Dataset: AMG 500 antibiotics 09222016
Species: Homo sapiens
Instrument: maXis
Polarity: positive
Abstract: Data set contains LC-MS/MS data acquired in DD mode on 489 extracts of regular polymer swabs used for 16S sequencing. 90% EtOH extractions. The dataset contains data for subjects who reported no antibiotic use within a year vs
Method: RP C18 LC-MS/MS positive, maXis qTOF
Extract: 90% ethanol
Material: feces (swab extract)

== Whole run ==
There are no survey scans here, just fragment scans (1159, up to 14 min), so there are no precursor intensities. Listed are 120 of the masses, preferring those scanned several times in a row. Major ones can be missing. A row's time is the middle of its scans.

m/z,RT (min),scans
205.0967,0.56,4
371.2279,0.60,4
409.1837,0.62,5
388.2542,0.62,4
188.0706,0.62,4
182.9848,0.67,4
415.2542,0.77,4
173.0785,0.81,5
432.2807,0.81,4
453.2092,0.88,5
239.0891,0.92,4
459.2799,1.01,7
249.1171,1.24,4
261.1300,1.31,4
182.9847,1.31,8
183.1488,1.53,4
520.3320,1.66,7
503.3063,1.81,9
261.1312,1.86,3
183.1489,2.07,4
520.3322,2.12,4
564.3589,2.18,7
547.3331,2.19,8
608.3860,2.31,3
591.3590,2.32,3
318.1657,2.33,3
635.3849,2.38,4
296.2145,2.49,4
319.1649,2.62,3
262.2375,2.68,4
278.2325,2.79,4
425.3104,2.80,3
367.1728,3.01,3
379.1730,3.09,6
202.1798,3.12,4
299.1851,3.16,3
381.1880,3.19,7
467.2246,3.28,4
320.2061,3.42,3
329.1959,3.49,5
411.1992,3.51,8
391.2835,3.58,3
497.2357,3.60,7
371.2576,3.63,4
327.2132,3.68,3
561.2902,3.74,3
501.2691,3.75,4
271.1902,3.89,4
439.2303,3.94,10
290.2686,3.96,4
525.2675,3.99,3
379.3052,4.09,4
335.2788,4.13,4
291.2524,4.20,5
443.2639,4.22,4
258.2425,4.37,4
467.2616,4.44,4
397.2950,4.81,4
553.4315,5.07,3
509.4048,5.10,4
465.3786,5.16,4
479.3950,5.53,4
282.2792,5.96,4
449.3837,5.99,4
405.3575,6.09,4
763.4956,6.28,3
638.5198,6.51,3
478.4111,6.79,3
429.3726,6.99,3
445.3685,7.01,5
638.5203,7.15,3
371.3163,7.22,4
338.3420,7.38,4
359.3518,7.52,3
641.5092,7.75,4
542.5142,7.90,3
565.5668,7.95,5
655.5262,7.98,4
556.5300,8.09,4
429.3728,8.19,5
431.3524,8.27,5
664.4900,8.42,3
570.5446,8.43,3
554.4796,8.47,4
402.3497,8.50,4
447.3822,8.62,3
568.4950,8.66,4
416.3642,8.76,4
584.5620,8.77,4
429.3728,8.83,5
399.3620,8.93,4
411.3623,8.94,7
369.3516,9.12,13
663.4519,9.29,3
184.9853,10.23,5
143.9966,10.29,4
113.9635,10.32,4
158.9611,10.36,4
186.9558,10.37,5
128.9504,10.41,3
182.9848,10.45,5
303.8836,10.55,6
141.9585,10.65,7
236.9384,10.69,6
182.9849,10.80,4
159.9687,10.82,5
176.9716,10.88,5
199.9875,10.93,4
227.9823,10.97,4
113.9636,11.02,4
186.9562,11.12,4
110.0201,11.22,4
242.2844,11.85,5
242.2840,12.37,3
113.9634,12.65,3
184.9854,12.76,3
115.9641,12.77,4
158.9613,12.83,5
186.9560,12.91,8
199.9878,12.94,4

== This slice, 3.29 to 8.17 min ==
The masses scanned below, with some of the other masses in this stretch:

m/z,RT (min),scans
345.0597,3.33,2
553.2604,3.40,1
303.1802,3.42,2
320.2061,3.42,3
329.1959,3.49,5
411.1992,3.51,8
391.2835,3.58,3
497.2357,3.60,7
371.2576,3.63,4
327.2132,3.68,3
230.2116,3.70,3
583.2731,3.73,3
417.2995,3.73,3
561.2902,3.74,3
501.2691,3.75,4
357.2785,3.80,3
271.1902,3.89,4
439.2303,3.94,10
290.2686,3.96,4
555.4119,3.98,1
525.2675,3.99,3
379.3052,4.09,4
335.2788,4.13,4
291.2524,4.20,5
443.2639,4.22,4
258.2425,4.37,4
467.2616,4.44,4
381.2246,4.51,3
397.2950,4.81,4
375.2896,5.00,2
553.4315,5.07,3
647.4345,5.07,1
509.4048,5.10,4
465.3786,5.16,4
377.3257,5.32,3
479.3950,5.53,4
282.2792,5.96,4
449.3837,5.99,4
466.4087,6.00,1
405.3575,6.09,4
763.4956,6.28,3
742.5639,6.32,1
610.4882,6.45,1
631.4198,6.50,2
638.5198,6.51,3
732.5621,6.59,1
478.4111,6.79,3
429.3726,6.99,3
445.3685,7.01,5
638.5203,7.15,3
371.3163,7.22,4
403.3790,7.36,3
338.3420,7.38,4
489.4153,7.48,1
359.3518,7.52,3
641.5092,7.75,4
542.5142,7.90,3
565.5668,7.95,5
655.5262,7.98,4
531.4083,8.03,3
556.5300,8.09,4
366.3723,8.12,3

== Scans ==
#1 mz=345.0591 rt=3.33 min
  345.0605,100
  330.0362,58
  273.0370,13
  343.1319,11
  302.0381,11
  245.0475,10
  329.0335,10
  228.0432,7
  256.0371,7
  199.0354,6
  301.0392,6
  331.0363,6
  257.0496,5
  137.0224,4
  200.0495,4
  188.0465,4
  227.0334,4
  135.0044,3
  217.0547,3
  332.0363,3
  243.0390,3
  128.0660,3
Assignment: Composition C17H13O8+; not identified further. This scan alone may not settle the call.

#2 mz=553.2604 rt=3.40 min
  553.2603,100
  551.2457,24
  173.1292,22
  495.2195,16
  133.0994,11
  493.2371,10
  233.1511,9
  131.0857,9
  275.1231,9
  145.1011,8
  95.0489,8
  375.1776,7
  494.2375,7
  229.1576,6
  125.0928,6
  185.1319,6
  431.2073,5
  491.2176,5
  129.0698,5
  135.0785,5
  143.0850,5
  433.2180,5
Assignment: Composition C26H42NaO11+; not identified further. This scan alone may not settle the call.
Peaks:
95.0489 = C6H7O+
125.0928 = C6H14NaO+
129.0698 = C10H9+
131.0857 = C10H11+
135.0785 = C7H12NaO+
143.0850 = C11H11+
145.1011 = C11H13+
185.1319 = C14H17+
229.1576 = C16H21O+
233.1511 = C13H22NaO2+
375.1776 = C19H28NaO6+
433.2180 = C22H34NaO7+
495.2195 = C23H36NaO10+ (loss of C3H6O)
553.2603 = C26H42NaO11+ precursor

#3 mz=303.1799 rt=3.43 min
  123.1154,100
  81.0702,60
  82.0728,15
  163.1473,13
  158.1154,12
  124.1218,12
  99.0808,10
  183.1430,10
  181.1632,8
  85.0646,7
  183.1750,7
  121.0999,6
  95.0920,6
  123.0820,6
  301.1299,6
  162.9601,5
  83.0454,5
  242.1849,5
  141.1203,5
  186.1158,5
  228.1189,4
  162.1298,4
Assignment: Ion formula probably C15H27O6+.

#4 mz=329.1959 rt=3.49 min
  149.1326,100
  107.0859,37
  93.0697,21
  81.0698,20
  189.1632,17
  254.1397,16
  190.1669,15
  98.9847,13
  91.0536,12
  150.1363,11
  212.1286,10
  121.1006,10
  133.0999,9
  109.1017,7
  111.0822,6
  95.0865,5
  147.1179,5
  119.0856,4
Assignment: C17H29O6+; most likely C17H28O6 as [M+H]+. No structure assigned.
Peaks:
81.0698 = C6H9+
91.0536 = C7H7+
93.0697 = C7H9+
107.0859 = C8H11+
109.1017 = C8H13+
119.0856 = C9H11+
121.1006 = C9H13+
149.1326 = C11H17+
189.1632 = C14H21+

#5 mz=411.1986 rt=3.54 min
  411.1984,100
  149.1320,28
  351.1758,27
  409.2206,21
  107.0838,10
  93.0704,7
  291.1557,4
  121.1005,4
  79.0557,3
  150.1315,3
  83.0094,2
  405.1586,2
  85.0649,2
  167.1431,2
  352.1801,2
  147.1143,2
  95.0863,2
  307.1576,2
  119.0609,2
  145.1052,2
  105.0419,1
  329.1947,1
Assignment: C19H32NaO8+; most likely C19H32O8 as [M+Na]+. No structure assigned. Class: Carboxylic acids and derivatives.
Peaks:
83.0094 = C2H4NaO2+
85.0649 = C5H9O+
93.0704 = C7H9+
95.0863 = C7H11+
121.1005 = C9H13+
149.1320 = C11H17+
167.1431 = C11H19O+
291.1557 = C15H24NaO4+
329.1947 = C17H29O6+ (loss of C2H3NaO2)
411.1984 = C19H32NaO8+ precursor

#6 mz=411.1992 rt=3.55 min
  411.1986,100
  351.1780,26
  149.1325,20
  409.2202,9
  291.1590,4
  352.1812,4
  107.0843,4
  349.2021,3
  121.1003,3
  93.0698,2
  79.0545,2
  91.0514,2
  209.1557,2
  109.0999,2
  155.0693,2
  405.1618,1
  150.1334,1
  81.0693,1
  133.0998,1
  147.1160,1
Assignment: C19H32NaO8+; most likely C19H32O8 as [M+Na]+. No structure assigned. Class: Carboxylic acids and derivatives.
Peaks:
79.0545 = C6H7+
81.0693 = C6H9+
93.0698 = C7H9+
121.1003 = C9H13+
147.1160 = C11H15+
149.1325 = C11H17+
155.0693 = C8H11O3+
291.1590 = C17H23O4+
351.1780 = C17H28NaO6+ (loss of C2H4O2)
411.1986 = C19H32NaO8+ precursor

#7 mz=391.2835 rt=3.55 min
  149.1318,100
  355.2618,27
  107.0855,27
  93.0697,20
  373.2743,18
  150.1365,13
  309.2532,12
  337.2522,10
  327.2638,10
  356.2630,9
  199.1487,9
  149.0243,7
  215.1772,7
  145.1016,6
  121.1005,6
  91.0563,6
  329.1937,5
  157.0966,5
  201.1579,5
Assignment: C24H39O4+; most likely C24H38O4 as [M+H]+. No structure assigned.
Candidates for C24H38O4 [M+H]+, with the chance of each:
12-Ketolithocholic acid, CC(CCC(=O)O)C1CCC2C3CCC4CC(O)CCC4(C)C3CC(=O)C12C, p=20%
3beta-Hydroxy-11-oxo-5beta-cholan-24-oic Acid, CC(CCC(=O)O)C1CCC2C3CCC4CC(O)CCC4(C)C3C(=O)CC12C, p=6%
3a,7k-chenodeoxy-cholic-acid, CC(CCC(=O)O)C1CCC2C3C(=O)CC4CC(O)CCC4(C)C3CCC12C, p=6%
7beta-Hydroxy-12-oxo-5beta-cholan-24-oic Acid, CC(CCC(=O)O)C1CCC2C3C(O)CC4CCCCC4(C)C3CC(=O)C12C, p=3%
none of these, p=65%
Peaks:
93.0697 = C7H9+
107.0855 = C8H11+
121.1005 = C9H13+
145.1016 = C11H13+
149.1318 = C11H17+
199.1487 = C15H19+
337.2522 = C24H33O+ (loss of 3 H2O)
355.2618 = C24H35O2+ (loss of 2 H2O)
373.2743 = C24H37O3+ (loss of H2O)

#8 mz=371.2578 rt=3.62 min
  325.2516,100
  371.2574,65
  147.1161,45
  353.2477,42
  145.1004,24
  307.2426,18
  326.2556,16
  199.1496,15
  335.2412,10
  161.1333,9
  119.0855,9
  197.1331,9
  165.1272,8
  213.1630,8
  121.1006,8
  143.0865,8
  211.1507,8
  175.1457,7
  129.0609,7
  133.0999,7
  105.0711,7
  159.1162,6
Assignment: Composition C24H35O3+; not identified further.
Candidates, with the chance of each:
3,12-Diketocholanic acid, CC(CCC(=O)O)C1CCC2C3CCC4CC(=O)CCC4(C)C3CC(=O)C12C as [M+H-H2O]+, p=38%
3-alpha-7-beta-12-keto, CC(CCC(=O)O)C1CCC2C3C(O)CC4CC(O)CCC4(C)C3CC(=O)C12C as [M+H-2H2O]+, p=3%
none of these, p=59%
Peaks:
119.0855 = C9H11+
121.1006 = C9H13+
145.1004 = C11H13+
147.1161 = C11H15+
159.1162 = C12H15+
165.1272 = C11H17O+
197.1331 = C15H17+
213.1630 = C16H21+
325.2516 = C23H33O+ (loss of CH2O2)
353.2477 = C24H33O2+ (loss of H2O)
371.2574 = C24H35O3+ precursor

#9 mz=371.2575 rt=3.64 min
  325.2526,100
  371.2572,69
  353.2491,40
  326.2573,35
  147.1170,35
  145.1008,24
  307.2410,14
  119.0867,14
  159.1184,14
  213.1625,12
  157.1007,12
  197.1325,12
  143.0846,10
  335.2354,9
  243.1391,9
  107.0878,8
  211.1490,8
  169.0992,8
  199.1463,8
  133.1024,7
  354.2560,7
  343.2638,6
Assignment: Composition C24H35O3+; not identified further.
Candidates for C24H34O3 [M+H]+, with the chance of each:
CC(CCC(=O)O)C1CCC2C3C=CC4C=CCCC4(C)C3CC(=O)C12C (in silico), p=10%
3-Oxo-5beta-chola-8(14),11-dien-24-oic Acid, CC(CCC(=O)O)C1CCC2=C3CCC4CC(=O)CCC4(C)C3C=CC21C, p=4%
none of these, p=86%
Peaks:
143.0846 = C11H11+
145.1008 = C11H13+
147.1170 = C11H15+
157.1007 = C12H13+
197.1325 = C15H17+
213.1625 = C16H21+
307.2410 = C23H31+ (loss of CH2O2 + H2O)
325.2526 = C23H33O+ (loss of CH2O2)
335.2354 = C24H31O+ (loss of 2 H2O)
343.2638 = C23H35O2+ (loss of CO)
371.2572 = C24H35O3+ precursor

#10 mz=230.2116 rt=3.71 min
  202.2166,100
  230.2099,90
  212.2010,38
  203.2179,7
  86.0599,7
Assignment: C13H28NO2+; most likely C13H27NO2 as [M+H]+. No structure assigned.
Peaks:
86.0599 = C4H8NO+
202.2166 = C12H28NO+ (loss of CO)
212.2010 = C13H26NO+ (loss of H2O)
230.2099 = C13H28NO2+ precursor

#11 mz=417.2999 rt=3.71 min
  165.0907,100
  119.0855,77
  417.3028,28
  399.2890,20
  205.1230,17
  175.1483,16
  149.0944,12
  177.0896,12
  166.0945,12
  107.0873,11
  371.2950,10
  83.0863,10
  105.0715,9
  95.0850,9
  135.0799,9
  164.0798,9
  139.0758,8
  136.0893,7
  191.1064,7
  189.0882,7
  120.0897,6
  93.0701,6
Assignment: Composition C26H41O4+; not identified further.
Peaks:
83.0863 = C6H11+
93.0701 = C7H9+
95.0850 = C7H11+
119.0855 = C9H11+
135.0799 = C9H11O+
139.0758 = C8H11O2+
165.0907 = C10H13O2+
175.1483 = C13H19+
191.1064 = C12H15O2+
371.2950 = C25H39O2+ (loss of CH2O2)
399.2890 = C26H39O3+ (loss of H2O)
417.3028 = C26H41O4+ precursor

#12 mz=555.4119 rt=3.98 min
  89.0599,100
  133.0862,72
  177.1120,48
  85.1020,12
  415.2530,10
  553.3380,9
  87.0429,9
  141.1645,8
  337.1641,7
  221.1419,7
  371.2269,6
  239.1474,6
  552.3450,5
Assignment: C28H59O10+; most likely C28H58O10 as [M+H]+. No structure assigned.
Candidates for C28H58O10 [M+H]+, with the chance of each:
CCCCCCCCCCOCCOCCOCCOCCOCCOCCOCCOCCOCCO, p=21%
CC(C)CCCCCCCOCCOCCOCCOCCOCCOCCOCCOCCOCCO, p=4%
CCCCCCCCC(C)OCCOCCOCCOCCOCCOCCOCCOCCOCCO (in silico), p=3%
none of these, p=72%
Peaks:
85.1020 = C6H13+
87.0429 = C4H7O2+
89.0599 = C4H9O2+
133.0862 = C6H13O3+
177.1120 = C8H17O4+
371.2269 = C16H35O9+
415.2530 = C18H39O10+

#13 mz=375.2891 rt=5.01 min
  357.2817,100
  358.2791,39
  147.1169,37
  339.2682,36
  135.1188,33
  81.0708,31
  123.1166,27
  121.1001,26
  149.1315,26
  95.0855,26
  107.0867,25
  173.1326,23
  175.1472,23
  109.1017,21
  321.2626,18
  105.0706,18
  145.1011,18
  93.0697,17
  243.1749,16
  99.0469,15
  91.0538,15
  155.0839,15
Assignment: Composition C24H39O3+; not identified further.

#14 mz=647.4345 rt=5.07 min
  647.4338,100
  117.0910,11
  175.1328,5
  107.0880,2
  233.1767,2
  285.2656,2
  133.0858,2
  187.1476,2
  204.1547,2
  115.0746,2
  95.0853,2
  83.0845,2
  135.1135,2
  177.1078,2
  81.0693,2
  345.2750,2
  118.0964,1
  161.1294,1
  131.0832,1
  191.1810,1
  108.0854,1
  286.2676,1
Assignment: Tentatively CCCCCCCCCCCCCC(=O)OCCOCCOCCOCCOCCOCCOCCOCCOCCO or a related isomer (C32H64O11, [M+Na]+). Another ion of the same compound would help confirm this.
Peaks:
81.0693 = C6H9+
83.0845 = C6H11+
95.0853 = C7H11+
115.0746 = C6H11O2+
117.0910 = C6H13O2+
133.0858 = C6H13O3+
175.1328 = C9H19O3+
187.1476 = C14H19+
647.4338 = C32H64NaO11+ precursor

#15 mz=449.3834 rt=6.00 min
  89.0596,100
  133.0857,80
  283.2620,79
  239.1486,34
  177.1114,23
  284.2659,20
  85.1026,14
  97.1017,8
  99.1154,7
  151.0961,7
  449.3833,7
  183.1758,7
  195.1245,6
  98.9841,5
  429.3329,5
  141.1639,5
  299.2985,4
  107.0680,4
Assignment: Tentatively CCCCCCCCCCCCCCCOCCOCCOCCOCCOCCO or a related isomer (C25H52O6, [M+H]+).
Candidates for C25H52O6 [M+H]+, with the chance of each:
CCCCCCCCCCCCCCCOCCOCCOCCOCCOCCO, p=40%
none of these, p=60%
Peaks:
97.1017 = C7H13+
141.1639 = C10H21+
151.0961 = C6H15O4+
239.1486 = C10H23O6+
449.3833 = C25H53O6+ precursor

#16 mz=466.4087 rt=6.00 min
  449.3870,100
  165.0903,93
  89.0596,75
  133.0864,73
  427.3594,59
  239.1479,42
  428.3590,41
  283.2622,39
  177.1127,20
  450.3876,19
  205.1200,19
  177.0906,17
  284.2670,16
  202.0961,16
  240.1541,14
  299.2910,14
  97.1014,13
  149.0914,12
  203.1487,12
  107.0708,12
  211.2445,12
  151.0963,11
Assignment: Appears at about the same time as scan 15, and the two masses fit one molecule, C25H52O6, as [M+H]+ there and [M+NH4]+ here. From this scan alone: Low-mass fragments fit 151.0963 C6H15O4+, 149.0914 C5H13N2O3+, 97.1014 C7H13+, 89.0596 C4H9O2+. Possible markers: 89.0596 (polyethylene glycol unit). Formula: undetermined. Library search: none.

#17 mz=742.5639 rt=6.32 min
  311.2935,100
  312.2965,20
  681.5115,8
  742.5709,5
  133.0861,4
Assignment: Tentatively CCCCCCCCCCCCCCCCCC(=O)OCCOCCOCCOCCOCCOCCOCCOCCOCCOCCO or a related isomer (C38H76O12, [M+NH4]+).
Peaks:
133.0861 = C6H13O3+
311.2935 = C20H39O2+
681.5115 = C36H73O11+ (loss of C2H7NO)
742.5709 = C38H80NO12+ precursor

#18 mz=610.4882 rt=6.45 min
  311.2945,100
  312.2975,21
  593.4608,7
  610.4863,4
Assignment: Tentatively CCCCCCCCCCCCCCCCCC(=O)OCCOCCOCCOCCOCCOCCOCCO or a related isomer (C32H64O9, [M+NH4]+).
Peaks:
311.2945 = C20H39O2+
593.4608 = C32H65O9+ (loss of NH3)
610.4863 = C32H68NO9+ precursor

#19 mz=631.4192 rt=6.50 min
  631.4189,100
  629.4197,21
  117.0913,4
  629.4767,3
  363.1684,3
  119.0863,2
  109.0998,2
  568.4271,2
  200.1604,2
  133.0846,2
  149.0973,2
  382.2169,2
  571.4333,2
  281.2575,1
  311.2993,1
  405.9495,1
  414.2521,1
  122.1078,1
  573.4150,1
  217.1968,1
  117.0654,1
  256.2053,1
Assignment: Elutes with scan 18, and the two masses fit one molecule, C32H64O9, as [M+NH4]+ there and [M+K]+ here. From this scan alone: Low-mass fragments fit 117.0913 C6H13O2+, 117.0654 C4H9N2O2+. Formula: undetermined. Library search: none.

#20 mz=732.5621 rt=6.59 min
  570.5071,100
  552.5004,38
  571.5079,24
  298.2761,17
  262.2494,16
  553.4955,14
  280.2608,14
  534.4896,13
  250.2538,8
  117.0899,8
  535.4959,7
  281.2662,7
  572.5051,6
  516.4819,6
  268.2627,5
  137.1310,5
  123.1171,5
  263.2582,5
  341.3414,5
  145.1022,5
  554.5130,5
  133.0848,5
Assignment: Likely the lipid HexCer 34:1;O4 (C40H77NO10, [M+H]+).

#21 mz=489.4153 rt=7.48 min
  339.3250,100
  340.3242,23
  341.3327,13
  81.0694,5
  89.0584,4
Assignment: Low-mass fragments fit 81.0694 C6H9+. Tentative formulas, best first: C28H57O6+ 0.09. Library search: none.

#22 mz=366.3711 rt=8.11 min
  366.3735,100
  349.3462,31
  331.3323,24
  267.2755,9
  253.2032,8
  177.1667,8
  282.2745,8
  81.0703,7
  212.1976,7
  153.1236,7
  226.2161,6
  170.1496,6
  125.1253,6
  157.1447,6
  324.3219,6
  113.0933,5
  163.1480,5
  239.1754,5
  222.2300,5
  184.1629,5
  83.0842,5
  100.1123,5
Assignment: Composition C24H48NO+; not identified further. This scan alone may not settle the call.

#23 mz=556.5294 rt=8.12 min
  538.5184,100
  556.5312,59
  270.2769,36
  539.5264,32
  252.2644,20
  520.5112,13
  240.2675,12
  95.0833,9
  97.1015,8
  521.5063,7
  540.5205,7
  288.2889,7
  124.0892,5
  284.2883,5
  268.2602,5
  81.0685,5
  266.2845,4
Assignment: A weak lead: Cer 34:0;O3, C34H69NO4, [M+H]+. This scan alone may not settle the call.
Peaks:
97.1015 = C7H13+
240.2675 = C16H34N+
266.2845 = C18H36N+
288.2889 = C17H38NO2+
538.5184 = C34H68NO3+ (loss of H2O)
556.5312 = C34H70NO4+ precursor

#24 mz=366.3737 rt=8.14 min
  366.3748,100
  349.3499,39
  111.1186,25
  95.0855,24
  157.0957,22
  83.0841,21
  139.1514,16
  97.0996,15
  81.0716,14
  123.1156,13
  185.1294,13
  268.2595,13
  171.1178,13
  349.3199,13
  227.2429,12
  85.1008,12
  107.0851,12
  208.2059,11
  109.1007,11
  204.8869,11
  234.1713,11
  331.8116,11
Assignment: Low-mass fragments fit 109.1007 C8H13+, 107.0851 C8H11+, 95.0855 C7H11+, 85.1008 C6H13+. Formula: undetermined. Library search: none.

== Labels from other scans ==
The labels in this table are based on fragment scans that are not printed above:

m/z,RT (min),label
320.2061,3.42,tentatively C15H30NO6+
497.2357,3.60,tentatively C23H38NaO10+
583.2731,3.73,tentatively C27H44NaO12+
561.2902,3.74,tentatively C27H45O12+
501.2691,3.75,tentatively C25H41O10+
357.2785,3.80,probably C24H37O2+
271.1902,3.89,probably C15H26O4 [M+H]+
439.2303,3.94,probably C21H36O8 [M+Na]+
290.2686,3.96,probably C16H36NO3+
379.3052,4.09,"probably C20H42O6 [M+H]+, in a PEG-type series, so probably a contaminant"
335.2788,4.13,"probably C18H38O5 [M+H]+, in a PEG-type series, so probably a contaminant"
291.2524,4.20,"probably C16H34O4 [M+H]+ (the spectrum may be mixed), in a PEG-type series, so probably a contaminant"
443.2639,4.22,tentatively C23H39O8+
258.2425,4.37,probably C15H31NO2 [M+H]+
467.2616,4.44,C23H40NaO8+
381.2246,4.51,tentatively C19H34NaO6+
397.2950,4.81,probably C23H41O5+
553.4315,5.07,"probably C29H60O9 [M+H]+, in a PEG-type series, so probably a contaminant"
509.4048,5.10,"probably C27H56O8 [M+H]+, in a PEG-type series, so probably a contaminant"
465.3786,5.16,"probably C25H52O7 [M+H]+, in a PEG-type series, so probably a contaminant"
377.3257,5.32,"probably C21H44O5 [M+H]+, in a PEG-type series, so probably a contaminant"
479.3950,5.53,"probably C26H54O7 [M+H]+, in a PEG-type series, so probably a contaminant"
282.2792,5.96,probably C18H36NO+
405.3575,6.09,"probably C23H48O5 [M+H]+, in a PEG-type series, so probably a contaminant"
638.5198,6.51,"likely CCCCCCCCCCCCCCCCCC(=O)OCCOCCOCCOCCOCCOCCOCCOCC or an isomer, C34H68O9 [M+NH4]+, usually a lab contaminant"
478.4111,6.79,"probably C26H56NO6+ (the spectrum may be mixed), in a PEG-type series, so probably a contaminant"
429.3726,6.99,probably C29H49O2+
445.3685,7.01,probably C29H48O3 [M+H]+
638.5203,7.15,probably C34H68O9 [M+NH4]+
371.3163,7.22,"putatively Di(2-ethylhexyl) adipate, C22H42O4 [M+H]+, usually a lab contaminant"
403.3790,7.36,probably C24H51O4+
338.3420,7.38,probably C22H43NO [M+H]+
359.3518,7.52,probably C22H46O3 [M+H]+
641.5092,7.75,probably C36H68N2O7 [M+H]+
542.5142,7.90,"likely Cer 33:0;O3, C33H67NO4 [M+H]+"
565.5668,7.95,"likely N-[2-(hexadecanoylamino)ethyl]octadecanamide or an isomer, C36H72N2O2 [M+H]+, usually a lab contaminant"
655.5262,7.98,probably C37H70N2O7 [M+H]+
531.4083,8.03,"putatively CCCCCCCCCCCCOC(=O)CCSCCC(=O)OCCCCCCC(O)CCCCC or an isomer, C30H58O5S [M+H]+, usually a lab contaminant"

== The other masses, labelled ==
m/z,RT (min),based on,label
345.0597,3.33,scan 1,probably C17H13O8+
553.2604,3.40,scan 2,probably C26H42NaO11+
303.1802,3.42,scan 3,tentatively C15H27O6+
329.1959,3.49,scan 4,probably C17H28O6 [M+H]+
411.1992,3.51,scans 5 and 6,probably C19H32O8 [M+Na]+
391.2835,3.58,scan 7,probably C24H38O4 [M+H]+
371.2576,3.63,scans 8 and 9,C24H35O3+
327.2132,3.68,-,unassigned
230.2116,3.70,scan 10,probably C13H27NO2 [M+H]+
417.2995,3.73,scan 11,C26H41O4+
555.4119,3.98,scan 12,"probably C28H58O10 [M+H]+, in a PEG-type series, so probably a contaminant"
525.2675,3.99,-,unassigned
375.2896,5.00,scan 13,probably C24H39O3+
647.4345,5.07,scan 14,"tentatively CCCCCCCCCCCCCC(=O)OCCOCCOCCOCCOCCOCCOCCOCCOCCO or an isomer, C32H64O11 [M+Na]+, usually a lab contaminant"
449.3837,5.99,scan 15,"tentatively CCCCCCCCCCCCCCCOCCOCCOCCOCCOCCO or an isomer, C25H52O6 [M+H]+, usually a lab contaminant"
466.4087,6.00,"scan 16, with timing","probably [M+NH4]+ of the molecule that gives 449.3837 (tentatively CCCCCCCCCCCCCCCOCCOCCOCCOCCOCCO or an isomer), usually a lab contaminant"
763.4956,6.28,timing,"probably [M+K]+ of the molecule that gives 742.5639 (C38H76O12), usually a lab contaminant"
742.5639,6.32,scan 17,"tentatively CCCCCCCCCCCCCCCCCC(=O)OCCOCCOCCOCCOCCOCCOCCOCCOCCOCCO or an isomer, C38H76O12 [M+NH4]+, usually a lab contaminant"
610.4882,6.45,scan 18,"tentatively CCCCCCCCCCCCCCCCCC(=O)OCCOCCOCCOCCOCCOCCOCCO or an isomer, C32H64O9 [M+NH4]+, usually a lab contaminant"
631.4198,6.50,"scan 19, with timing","probably [M+K]+ of the molecule that gives 610.4882 (tentatively CCCCCCCCCCCCCCCCCC(=O)OCCOCCOCCOCCOCCOCCOCCO or an isomer), usually a lab contaminant"
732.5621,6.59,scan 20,"likely HexCer 34:1;O4, C40H77NO10 [M+H]+"
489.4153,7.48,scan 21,unassigned
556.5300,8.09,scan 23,"tentatively Cer 34:0;O3, C34H69NO4 [M+H]+"
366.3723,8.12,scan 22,probably C24H48NO+

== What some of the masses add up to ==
- At 5.99 min, 2 masses probably come from one molecule, tentatively CCCCCCCCCCCCCCCOCCOCCOCCOCCOCCO or an isomer (C25H52O6), usually a lab contaminant: 449.3837 [M+H]+ and 466.4087 [M+NH4]+.
- At 6.32 min, 2 masses probably come from one molecule, tentatively CCCCCCCCCCCCCCCCCC(=O)OCCOCCOCCOCCOCCOCCOCCOCCOCCOCCO or an isomer (C38H76O12), usually a lab contaminant: 742.5639 [M+NH4]+ and 763.4956 [M+K]+.
- At 6.45 min, 2 masses probably come from one molecule, tentatively CCCCCCCCCCCCCCCCCC(=O)OCCOCCOCCOCCOCCOCCOCCO or an isomer (C32H64O9), usually a lab contaminant: 610.4882 [M+NH4]+ and 631.4198 [M+K]+.